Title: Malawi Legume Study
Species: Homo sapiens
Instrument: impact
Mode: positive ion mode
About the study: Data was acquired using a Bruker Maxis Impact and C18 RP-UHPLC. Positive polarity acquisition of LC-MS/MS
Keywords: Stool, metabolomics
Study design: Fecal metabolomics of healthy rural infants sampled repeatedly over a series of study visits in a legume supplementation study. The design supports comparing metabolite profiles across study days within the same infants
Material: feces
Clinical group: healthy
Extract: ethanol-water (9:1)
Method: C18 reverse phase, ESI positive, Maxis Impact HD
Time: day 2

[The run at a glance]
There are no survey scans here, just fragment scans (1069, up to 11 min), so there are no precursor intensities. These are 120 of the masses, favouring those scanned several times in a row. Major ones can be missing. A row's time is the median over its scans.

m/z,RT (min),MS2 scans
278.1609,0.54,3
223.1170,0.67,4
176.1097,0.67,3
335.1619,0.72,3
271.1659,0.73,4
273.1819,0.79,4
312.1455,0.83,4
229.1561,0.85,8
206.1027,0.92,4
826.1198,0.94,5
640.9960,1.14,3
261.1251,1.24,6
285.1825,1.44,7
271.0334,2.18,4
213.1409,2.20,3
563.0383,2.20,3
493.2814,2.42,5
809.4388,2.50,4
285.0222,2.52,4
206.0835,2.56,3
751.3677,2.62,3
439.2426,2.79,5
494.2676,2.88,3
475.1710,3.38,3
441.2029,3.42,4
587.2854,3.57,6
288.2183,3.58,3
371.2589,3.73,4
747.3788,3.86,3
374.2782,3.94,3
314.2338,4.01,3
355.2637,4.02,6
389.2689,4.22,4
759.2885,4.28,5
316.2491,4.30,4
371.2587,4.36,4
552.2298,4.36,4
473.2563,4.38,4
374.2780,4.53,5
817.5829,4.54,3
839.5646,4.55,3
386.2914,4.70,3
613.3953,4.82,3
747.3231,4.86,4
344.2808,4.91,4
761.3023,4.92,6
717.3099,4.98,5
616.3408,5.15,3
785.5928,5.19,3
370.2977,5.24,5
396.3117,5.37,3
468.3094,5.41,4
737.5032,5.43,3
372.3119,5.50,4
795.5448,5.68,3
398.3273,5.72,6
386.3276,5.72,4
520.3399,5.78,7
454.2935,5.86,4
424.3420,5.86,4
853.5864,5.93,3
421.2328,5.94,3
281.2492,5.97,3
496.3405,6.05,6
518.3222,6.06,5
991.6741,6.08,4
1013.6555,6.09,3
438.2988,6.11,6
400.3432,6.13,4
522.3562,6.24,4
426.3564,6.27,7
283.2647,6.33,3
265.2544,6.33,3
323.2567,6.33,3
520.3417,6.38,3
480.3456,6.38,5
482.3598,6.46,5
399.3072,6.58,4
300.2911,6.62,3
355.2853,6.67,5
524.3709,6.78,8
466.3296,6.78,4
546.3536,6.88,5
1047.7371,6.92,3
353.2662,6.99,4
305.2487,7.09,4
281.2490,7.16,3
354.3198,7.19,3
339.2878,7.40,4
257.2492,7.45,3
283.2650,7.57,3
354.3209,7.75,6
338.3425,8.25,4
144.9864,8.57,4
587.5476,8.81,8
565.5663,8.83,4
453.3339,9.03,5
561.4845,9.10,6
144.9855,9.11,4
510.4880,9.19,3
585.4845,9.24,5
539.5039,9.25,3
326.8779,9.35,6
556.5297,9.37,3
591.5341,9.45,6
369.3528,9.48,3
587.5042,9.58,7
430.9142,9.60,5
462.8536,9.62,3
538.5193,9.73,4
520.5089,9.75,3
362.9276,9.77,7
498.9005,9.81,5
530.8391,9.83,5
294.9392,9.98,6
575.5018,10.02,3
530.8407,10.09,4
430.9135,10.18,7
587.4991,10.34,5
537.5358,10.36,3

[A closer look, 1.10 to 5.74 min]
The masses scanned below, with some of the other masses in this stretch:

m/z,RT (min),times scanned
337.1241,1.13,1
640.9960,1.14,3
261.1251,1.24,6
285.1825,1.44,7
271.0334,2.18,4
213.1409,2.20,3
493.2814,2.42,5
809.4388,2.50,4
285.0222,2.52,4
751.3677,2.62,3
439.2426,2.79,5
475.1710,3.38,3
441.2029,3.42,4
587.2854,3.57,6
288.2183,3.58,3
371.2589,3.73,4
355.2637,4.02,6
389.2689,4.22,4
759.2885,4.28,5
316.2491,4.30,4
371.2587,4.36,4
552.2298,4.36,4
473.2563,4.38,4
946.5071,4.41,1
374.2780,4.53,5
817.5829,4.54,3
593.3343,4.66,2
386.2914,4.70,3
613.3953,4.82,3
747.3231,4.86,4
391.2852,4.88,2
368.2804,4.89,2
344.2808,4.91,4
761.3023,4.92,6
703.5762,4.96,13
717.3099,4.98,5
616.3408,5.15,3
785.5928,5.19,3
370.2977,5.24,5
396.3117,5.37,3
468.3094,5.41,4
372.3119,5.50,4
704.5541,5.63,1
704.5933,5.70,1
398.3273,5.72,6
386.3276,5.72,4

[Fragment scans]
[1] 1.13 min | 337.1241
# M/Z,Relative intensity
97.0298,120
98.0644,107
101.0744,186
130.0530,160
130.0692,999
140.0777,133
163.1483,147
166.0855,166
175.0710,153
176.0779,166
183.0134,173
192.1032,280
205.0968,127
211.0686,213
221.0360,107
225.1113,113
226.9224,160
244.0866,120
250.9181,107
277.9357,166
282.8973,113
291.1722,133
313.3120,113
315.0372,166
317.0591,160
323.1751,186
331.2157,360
Mass differences fit C6H10O5 to 175.0710.

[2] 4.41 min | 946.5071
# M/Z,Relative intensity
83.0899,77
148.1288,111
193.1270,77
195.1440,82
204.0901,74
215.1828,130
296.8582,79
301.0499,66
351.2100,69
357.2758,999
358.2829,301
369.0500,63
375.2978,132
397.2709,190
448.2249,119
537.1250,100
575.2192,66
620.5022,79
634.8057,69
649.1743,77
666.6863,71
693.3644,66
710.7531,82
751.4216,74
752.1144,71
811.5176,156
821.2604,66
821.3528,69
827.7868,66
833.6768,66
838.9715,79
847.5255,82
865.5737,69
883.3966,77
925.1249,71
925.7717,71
Best ion formula, uncertain: C48H81O14S2+. What was isolated is the M+1 isotope of that ion.

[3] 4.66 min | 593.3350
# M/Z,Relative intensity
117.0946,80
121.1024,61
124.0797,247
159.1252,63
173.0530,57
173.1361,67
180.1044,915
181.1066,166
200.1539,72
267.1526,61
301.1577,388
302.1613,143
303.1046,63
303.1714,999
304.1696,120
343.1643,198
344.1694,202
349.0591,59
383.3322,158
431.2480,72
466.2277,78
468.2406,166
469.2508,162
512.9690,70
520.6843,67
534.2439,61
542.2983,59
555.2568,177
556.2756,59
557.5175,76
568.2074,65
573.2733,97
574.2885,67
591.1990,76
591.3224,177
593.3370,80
C33H45N4O6+; most likely C33H44N4O6 as [M+H]+. No structure assigned. Confidence 0.88. Class: Tetrapyrroles and derivatives.
Peaks:
  121.1024 C9H13+
  301.1577 C22H21O+
  303.1714 C17H23N2O3+
  304.1696 C21H22NO+
  343.1643 C19H23N2O4+
  431.2480 C31H31N2+
  469.2508 C30H33N2O3+
  593.3370 precursor
Possible structures for C33H44N4O6 [M+H]+ (probability):
  Urobilinogen, CCC1=C(C)C(Cc2[nH]c(Cc3[nH]c(CC4NC(=O)C(C)=C4CC)c(C)c3CCC(=O)O)c(CCC(=O)O)c2C)NC1=O 0.46
  CCC1=C(C)C(Cc2[nH]c(Cc3[nH]c(CC4NC(=O)C(CC)=C4C)c(C)c3CCC(=O)O)c(CCC(=O)O)c2C)NC1=O 0.04
  something else 0.50

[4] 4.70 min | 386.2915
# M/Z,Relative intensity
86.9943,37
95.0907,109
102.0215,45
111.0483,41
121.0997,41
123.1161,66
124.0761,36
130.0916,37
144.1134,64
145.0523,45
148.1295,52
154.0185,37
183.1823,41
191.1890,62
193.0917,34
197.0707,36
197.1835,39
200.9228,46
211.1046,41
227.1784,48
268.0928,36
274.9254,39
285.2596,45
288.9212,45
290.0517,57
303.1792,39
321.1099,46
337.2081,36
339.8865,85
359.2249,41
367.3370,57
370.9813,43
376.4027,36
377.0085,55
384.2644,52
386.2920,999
Best ion formula, uncertain: C21H40NO5+. A better scan would help confirm this.

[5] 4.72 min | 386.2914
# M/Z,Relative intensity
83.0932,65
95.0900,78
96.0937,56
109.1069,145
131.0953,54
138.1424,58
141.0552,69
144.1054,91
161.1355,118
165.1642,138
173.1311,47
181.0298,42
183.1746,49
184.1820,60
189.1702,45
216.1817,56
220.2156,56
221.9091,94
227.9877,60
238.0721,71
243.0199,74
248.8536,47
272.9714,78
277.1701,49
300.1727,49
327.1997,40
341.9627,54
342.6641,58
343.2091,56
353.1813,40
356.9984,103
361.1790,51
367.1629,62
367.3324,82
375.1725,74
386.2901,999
Best ion formula, uncertain: C21H40NO5+. A better scan would help confirm this.

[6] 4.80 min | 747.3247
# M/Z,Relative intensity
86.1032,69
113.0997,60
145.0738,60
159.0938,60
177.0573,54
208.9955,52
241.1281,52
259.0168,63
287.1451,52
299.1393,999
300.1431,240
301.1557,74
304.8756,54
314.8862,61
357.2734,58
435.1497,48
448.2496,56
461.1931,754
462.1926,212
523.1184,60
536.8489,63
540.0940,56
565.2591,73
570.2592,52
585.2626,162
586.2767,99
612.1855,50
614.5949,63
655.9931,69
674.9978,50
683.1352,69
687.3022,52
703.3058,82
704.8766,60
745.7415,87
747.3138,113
Best ion formula, uncertain: C39H47N4O11+. A better scan would help confirm this. Confidence 0.71.
Peaks:
  299.1393 C17H19N2O3+
  301.1557 C17H21N2O3+
  357.2734 C19H37N2O4+
  435.1497 C19H23N4O8+
  462.1926 C27H28NO6+
  570.2592 C33H36N3O6+
  687.3022 C37H43N4O9+
Possible structures for C39H46N4O11 [M+H]+ (probability):
  C=CC1=C(C)C(=Cc2[nH]c(Cc3[nH]c(C=C4NC(=O)C(C)=C4C=C)c(C)c3CCC(=O)OCC3OC(O)C(O)C(O)C3O)c(CCC(=O)O)c2C)NC1=O 0.25
  C=CC1=C(C)C(=Cc2[nH]c(Cc3[nH]c(C=C4NC(=O)C(C)=C4C=C)c(C)c3CCC(=O)O)c(CCC(=O)OC3OC(CO)C(O)C(O)C3O)c2C)NC1=O 0.13
  something else 0.62

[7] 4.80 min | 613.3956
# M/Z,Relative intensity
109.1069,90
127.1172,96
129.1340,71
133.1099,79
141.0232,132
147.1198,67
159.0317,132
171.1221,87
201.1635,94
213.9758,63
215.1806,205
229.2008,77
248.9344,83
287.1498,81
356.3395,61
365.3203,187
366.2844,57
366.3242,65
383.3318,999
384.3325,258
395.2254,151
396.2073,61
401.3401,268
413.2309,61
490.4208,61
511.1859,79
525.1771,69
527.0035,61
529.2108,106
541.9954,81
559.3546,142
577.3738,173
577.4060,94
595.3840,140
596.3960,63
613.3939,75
C33H57O10+; most likely C33H56O10 as [M+H]+. No structure assigned. Confidence 0.77. Class: Steroids and steroid derivatives.
Peaks:
  201.1635 C15H21+
  215.1806 C16H23+
  287.1498 C14H23O6+
  383.3318 C27H43O+
  395.2254 C18H35O9+
  401.3401 C27H45O2+
  577.3738 C33H53O8+
  595.3840 C33H55O9+
  613.3939 precursor
Possible structures for C33H56O10 [M+H]+ (probability):
  cholestane-3,7,12,25-tetrol-3-glucuronide, CC(CCCC(C)(C)O)C1CCC2C3C(O)CC4CC(OC5OC(C(=O)O)C(O)C(O)C5O)CCC4(C)C3CC(O)C12C 0.22
  something else 0.78

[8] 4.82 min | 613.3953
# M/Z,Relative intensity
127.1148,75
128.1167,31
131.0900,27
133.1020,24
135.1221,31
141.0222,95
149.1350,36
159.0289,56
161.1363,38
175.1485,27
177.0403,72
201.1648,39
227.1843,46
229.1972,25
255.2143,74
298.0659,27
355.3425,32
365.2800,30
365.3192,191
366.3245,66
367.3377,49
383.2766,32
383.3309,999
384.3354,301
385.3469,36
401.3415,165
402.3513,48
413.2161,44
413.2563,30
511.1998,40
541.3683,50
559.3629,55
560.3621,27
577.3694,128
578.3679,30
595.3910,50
[M+H]+ of C33H56O10; a weak lead is cholestane-3,7,12,25-tetrol-3-glucuronide, CC(CCCC(C)(C)O)C1CCC2C3C(O)CC4CC(OC5OC(C(=O)O)C(O)C(O)C5O)CCC4(C)C3CC(O)C12C or something close to it. Confidence 0.51. Class: Steroids and steroid derivatives.
Peaks:
  159.0289 C6H7O5+
  177.0403 C6H9O6+
  367.3377 C27H43+
  383.3309 C27H43O+
  401.3415 C27H45O2+
  413.2161 C21H33O8+
  559.3629 C33H51O7+
  577.3694 C33H53O8+
Possible structures for C33H56O10 [M+H]+ (probability):
  cholestane-3,7,12,25-tetrol-3-glucuronide, CC(CCCC(C)(C)O)C1CCC2C3C(O)CC4CC(OC5OC(C(=O)O)C(O)C(O)C5O)CCC4(C)C3CC(O)C12C 0.20
  something else 0.80

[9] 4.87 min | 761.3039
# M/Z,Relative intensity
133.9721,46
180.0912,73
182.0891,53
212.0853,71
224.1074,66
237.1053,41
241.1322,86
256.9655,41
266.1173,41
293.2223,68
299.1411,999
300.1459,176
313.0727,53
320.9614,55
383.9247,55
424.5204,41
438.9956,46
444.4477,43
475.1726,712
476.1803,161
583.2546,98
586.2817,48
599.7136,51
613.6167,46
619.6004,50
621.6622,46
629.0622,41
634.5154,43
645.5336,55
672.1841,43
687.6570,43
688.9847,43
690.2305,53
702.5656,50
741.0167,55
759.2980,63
C39H45N4O12+; most likely C39H44N4O12 as [M+H]+. No structure assigned. Confidence 0.78. Class: Tetrapyrroles and derivatives.
Peaks:
  133.9721 C2NO6+
  224.1074 C15H14NO+
  241.1322 C15H17N2O+
  266.1173 C17H16NO2+
  293.2223 C17H29N2O2+
  586.2817 C35H40NO7+
  690.2305 C35H36N3O12+
Possible structures for C39H44N4O12 [M+H]+ (probability):
  Bilirubin glucuronide, C=CC1=C(C)C(=Cc2[nH]c(Cc3[nH]c(C=C4NC(=O)C(C)=C4C=C)c(C)c3CCC(=O)O)c(CCC(=O)OC3OC(C(=O)O)C(O)C(O)C3O)c2C)NC1=O 0.22
  mono(glucosyluronic acid)bilirubin, C=CC1=C(C)C(=Cc2[nH]c(Cc3[nH]c(C=C4NC(=O)C(C)=C4C=C)c(C)c3CCC(=O)OC3OC(C(=O)O)C(O)C(O)C3O)c(CCC(=O)O)c2C)NC1=O 0.14
  C=CC1=C(C)C(=Cc2[nH]c(Cc3[nH]c(C=C4NC(=O)C(C)=C4C=C)c(C)c3CCC(=O)O)c(CCC(=O)OC3C(O)OC(C(=O)O)C(O)C3O)c2C)NC1=O 0.07
  C=CC1=C(C)C(=CC2=NC(Cc3[nH]c(C=C4NC(=O)C(C)=C4C=C)c(C)c3CCC(=O)OC3OC(C(=O)O)C(O)C(O)C3O)C(CCC(=O)O)=C2C)NC1=O 0.04
  C=CC1=C(C)C(=Cc2[nH]c(Cc3[nH]c(C=C4NC(=O)C(C)=C4C=C)c(C)c3CCC(=O)OC3C(O)C(O)OC(C(=O)O)C3O)c(CCC(=O)O)c2C)NC1=O 0.04
  something else 0.49

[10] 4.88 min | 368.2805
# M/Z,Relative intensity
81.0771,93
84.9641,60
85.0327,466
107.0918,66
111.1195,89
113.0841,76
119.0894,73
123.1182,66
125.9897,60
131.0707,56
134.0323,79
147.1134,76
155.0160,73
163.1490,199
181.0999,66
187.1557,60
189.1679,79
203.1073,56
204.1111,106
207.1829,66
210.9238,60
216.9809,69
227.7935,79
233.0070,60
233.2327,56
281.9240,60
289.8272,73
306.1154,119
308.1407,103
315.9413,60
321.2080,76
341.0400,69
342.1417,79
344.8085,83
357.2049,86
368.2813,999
Best ion formula, uncertain: C21H38NO4+.

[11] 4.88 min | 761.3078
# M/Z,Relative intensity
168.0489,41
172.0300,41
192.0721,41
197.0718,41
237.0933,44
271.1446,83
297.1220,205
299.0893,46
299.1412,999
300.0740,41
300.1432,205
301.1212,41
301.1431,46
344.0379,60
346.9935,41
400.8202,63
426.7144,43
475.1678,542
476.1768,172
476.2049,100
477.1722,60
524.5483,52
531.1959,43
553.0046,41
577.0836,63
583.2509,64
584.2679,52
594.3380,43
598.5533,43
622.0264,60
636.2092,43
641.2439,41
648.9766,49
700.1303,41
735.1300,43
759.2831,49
C39H45N4O12+; most likely C39H44N4O12 as [M+H]+. No structure assigned. A better scan would help confirm this. Confidence 0.73.
Peaks:
  197.0718 C12H9N2O+
  271.1446 C16H19N2O2+
  297.1220 C17H17N2O3+
  301.1212 C21H17O2+
  476.1768 C20H30NO12+
  577.0836 C26H17N4O12+
  636.2092 C33H34NO12+
Possible structures for C39H44N4O12 [M+H]+ (probability):
  Bilirubin glucuronide, C=CC1=C(C)C(=Cc2[nH]c(Cc3[nH]c(C=C4NC(=O)C(C)=C4C=C)c(C)c3CCC(=O)O)c(CCC(=O)OC3OC(C(=O)O)C(O)C(O)C3O)c2C)NC1=O 0.16
  mono(glucosyluronic acid)bilirubin, C=CC1=C(C)C(=Cc2[nH]c(Cc3[nH]c(C=C4NC(=O)C(C)=C4C=C)c(C)c3CCC(=O)OC3OC(C(=O)O)C(O)C(O)C3O)c(CCC(=O)O)c2C)NC1=O 0.10
  C=CC1=C(C)C(=Cc2[nH]c(Cc3[nH]c(C=C4NC(=O)C(C)=C4C=C)c(C)c3CCC(=O)O)c(CCC(=O)OC3C(O)OC(C(=O)O)C(O)C3O)c2C)NC1=O 0.05
  C=CC1=C(C)C(=CC2=NC(Cc3[nH]c(C=C4NC(=O)C(C)=C4C=C)c(C)c3CCC(=O)OC3OC(C(=O)O)C(O)C(O)C3O)C(CCC(=O)O)=C2C)NC1=O 0.03
  C=CC1=C(C)C(=Cc2[nH]c(Cc3[nH]c(C=C4NC(=O)C(C)=C4C=C)c(C)c3CCC(=O)OC3C(O)C(O)OC(C(=O)O)C3O)c(CCC(=O)O)c2C)NC1=O 0.03
  something else 0.63

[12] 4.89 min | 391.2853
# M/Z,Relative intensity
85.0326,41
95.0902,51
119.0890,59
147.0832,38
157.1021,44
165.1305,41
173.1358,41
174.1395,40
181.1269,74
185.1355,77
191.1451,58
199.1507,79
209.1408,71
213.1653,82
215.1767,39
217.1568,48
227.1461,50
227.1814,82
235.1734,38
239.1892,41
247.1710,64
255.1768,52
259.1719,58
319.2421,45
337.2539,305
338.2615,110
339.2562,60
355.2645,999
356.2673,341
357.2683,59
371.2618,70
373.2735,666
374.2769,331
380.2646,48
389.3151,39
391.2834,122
Ion formula C24H39O4+; adduct and structure open. Confidence 0.98. Class: Steroids and steroid derivatives. A better scan would help confirm this.
Peaks:
  157.1021 C12H13+
  213.1653 C16H21+
  227.1814 C17H23+
  247.1710 C16H23O2+
  319.2421 C24H31+
  337.2539 C24H33O+
  355.2645 C24H35O2+
  373.2735 C24H37O3+
  391.2834 precursor

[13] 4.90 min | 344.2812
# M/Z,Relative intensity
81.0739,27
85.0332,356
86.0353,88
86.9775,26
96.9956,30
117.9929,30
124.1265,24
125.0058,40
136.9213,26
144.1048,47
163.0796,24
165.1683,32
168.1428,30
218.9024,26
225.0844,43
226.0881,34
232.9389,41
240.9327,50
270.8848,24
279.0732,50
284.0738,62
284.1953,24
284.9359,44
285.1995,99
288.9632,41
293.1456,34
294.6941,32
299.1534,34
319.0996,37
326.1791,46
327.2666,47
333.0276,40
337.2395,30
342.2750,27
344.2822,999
Best ion formula, uncertain: C19H38NO4+.

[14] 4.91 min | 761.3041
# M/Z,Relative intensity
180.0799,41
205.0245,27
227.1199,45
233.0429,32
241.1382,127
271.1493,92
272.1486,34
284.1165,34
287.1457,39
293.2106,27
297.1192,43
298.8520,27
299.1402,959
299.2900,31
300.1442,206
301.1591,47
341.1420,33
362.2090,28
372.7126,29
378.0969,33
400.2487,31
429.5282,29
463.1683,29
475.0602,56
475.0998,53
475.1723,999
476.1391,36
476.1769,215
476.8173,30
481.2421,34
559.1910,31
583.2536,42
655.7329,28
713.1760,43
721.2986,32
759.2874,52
C39H45N4O12+; most likely C39H44N4O12 as [M+H]+. No structure assigned. Confidence 0.88. Class: Tetrapyrroles and derivatives.
Peaks:
  180.0799 C13H10N+
  241.1382 C8H21N2O6+
  299.1402 C17H19N2O3+
  475.0602 C20H15N2O12+
Possible structures for C39H44N4O12 [M+H]+ (probability):
  Bilirubin glucuronide, C=CC1=C(C)C(=Cc2[nH]c(Cc3[nH]c(C=C4NC(=O)C(C)=C4C=C)c(C)c3CCC(=O)O)c(CCC(=O)OC3OC(C(=O)O)C(O)C(O)C3O)c2C)NC1=O 0.25
  mono(glucosyluronic acid)bilirubin, C=CC1=C(C)C(=Cc2[nH]c(Cc3[nH]c(C=C4NC(=O)C(C)=C4C=C)c(C)c3CCC(=O)OC3OC(C(=O)O)C(O)C(O)C3O)c(CCC(=O)O)c2C)NC1=O 0.21
  C=CC1=C(C)C(=Cc2[nH]c(Cc3[nH]c(C=C4NC(=O)C(C)=C4C=C)c(C)c3CCC(=O)O)c(CCC(=O)OC3C(O)OC(C(=O)O)C(O)C3O)c2C)NC1=O 0.06
  something else 0.48

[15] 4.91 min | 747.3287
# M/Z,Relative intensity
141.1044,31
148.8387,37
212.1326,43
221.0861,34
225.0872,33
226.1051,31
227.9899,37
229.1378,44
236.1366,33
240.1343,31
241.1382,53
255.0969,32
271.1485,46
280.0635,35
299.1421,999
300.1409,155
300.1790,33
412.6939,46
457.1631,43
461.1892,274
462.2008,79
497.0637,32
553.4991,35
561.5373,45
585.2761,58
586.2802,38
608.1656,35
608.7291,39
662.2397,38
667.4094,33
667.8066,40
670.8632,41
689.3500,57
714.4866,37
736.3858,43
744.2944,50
Best ion formula, uncertain: C39H47N4O11+. A better scan would help confirm this. Confidence 0.68.
Peaks:
  241.1382 C8H21N2O6+
  299.1421 C22H19O+
Possible structures for C39H46N4O11 [M+H]+ (probability):
  C=CC1=C(C)C(=Cc2[nH]c(Cc3[nH]c(C=C4NC(=O)C(C)=C4C=C)c(C)c3CCC(=O)OCC3OC(O)C(O)C(O)C3O)c(CCC(=O)O)c2C)NC1=O 0.25
  C=CC1=C(C)C(=Cc2[nH]c(Cc3[nH]c(C=C4NC(=O)C(C)=C4C=C)c(C)c3CCC(=O)O)c(CCC(=O)OC3OC(CO)C(O)C(O)C3O)c2C)NC1=O 0.05
  something else 0.70

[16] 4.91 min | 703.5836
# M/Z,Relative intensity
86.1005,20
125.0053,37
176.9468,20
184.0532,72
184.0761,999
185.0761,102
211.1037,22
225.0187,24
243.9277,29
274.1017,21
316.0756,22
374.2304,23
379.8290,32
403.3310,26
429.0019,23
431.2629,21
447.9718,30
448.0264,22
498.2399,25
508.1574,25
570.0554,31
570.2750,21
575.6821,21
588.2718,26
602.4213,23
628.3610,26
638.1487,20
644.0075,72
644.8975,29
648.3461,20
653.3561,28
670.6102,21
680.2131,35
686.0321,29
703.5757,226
Candidate ion formulas, none certain: C39H79N2O8+, score 0.08.

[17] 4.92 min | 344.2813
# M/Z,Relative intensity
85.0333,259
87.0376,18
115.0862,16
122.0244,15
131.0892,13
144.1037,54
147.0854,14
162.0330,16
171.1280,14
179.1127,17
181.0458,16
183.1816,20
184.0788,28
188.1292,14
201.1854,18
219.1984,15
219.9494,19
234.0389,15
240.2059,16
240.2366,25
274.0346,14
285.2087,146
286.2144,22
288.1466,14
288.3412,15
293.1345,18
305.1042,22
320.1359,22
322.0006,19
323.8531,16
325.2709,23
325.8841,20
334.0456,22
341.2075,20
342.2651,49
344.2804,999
Best ion formula, uncertain: C19H38NO4+.

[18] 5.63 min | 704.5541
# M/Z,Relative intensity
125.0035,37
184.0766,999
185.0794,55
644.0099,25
Likely the lipid PC O-31:1 (C39H78NO7P, [M+H]+). Confidence 0.88.
Peaks:
  184.0766 C12H10NO+

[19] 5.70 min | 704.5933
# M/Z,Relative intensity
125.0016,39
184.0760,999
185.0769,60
Best ion formula, uncertain: C40H83NO6P+.

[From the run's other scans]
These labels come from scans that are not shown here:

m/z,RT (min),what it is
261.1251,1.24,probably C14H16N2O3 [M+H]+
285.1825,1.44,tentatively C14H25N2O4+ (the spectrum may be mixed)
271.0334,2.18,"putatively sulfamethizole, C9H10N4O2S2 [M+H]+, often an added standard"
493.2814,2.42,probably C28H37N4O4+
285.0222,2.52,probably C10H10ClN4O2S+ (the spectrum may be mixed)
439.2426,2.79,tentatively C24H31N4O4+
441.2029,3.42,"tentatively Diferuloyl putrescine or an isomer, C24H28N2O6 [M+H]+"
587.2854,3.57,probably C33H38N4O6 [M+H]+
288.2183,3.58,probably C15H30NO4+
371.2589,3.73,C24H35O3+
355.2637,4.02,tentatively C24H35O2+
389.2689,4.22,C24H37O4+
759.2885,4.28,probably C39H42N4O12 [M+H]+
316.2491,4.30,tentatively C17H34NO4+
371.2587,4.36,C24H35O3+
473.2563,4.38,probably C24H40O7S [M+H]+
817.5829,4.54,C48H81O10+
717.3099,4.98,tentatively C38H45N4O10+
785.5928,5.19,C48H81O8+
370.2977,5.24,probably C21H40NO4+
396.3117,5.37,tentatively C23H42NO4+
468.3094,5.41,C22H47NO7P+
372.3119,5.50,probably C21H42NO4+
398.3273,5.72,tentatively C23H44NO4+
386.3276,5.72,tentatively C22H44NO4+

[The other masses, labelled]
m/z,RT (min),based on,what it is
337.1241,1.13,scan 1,no label
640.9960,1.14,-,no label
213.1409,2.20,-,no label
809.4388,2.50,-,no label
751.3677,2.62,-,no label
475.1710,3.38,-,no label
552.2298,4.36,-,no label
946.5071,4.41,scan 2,perhaps an isotope peak of C48H81O14S2+
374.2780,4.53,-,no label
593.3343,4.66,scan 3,probably C33H44N4O6 [M+H]+
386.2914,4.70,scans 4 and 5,tentatively C21H40NO5+
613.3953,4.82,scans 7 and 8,"tentatively cholestane-3,7,12,25-tetrol-3-glucuronide or an isomer, C33H56O10 [M+H]+"
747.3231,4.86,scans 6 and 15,tentatively C39H47N4O11+
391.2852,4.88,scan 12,probably C24H39O4+
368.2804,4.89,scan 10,tentatively C21H38NO4+
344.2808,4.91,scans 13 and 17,tentatively C19H38NO4+
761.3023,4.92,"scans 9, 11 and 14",probably C39H44N4O12 [M+H]+
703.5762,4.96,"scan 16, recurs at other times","no label (perhaps background, or a peak's tail)"
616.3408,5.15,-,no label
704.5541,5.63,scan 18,"likely PC O-31:1, C39H78NO7P [M+H]+"
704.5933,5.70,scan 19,tentatively C40H83NO6P+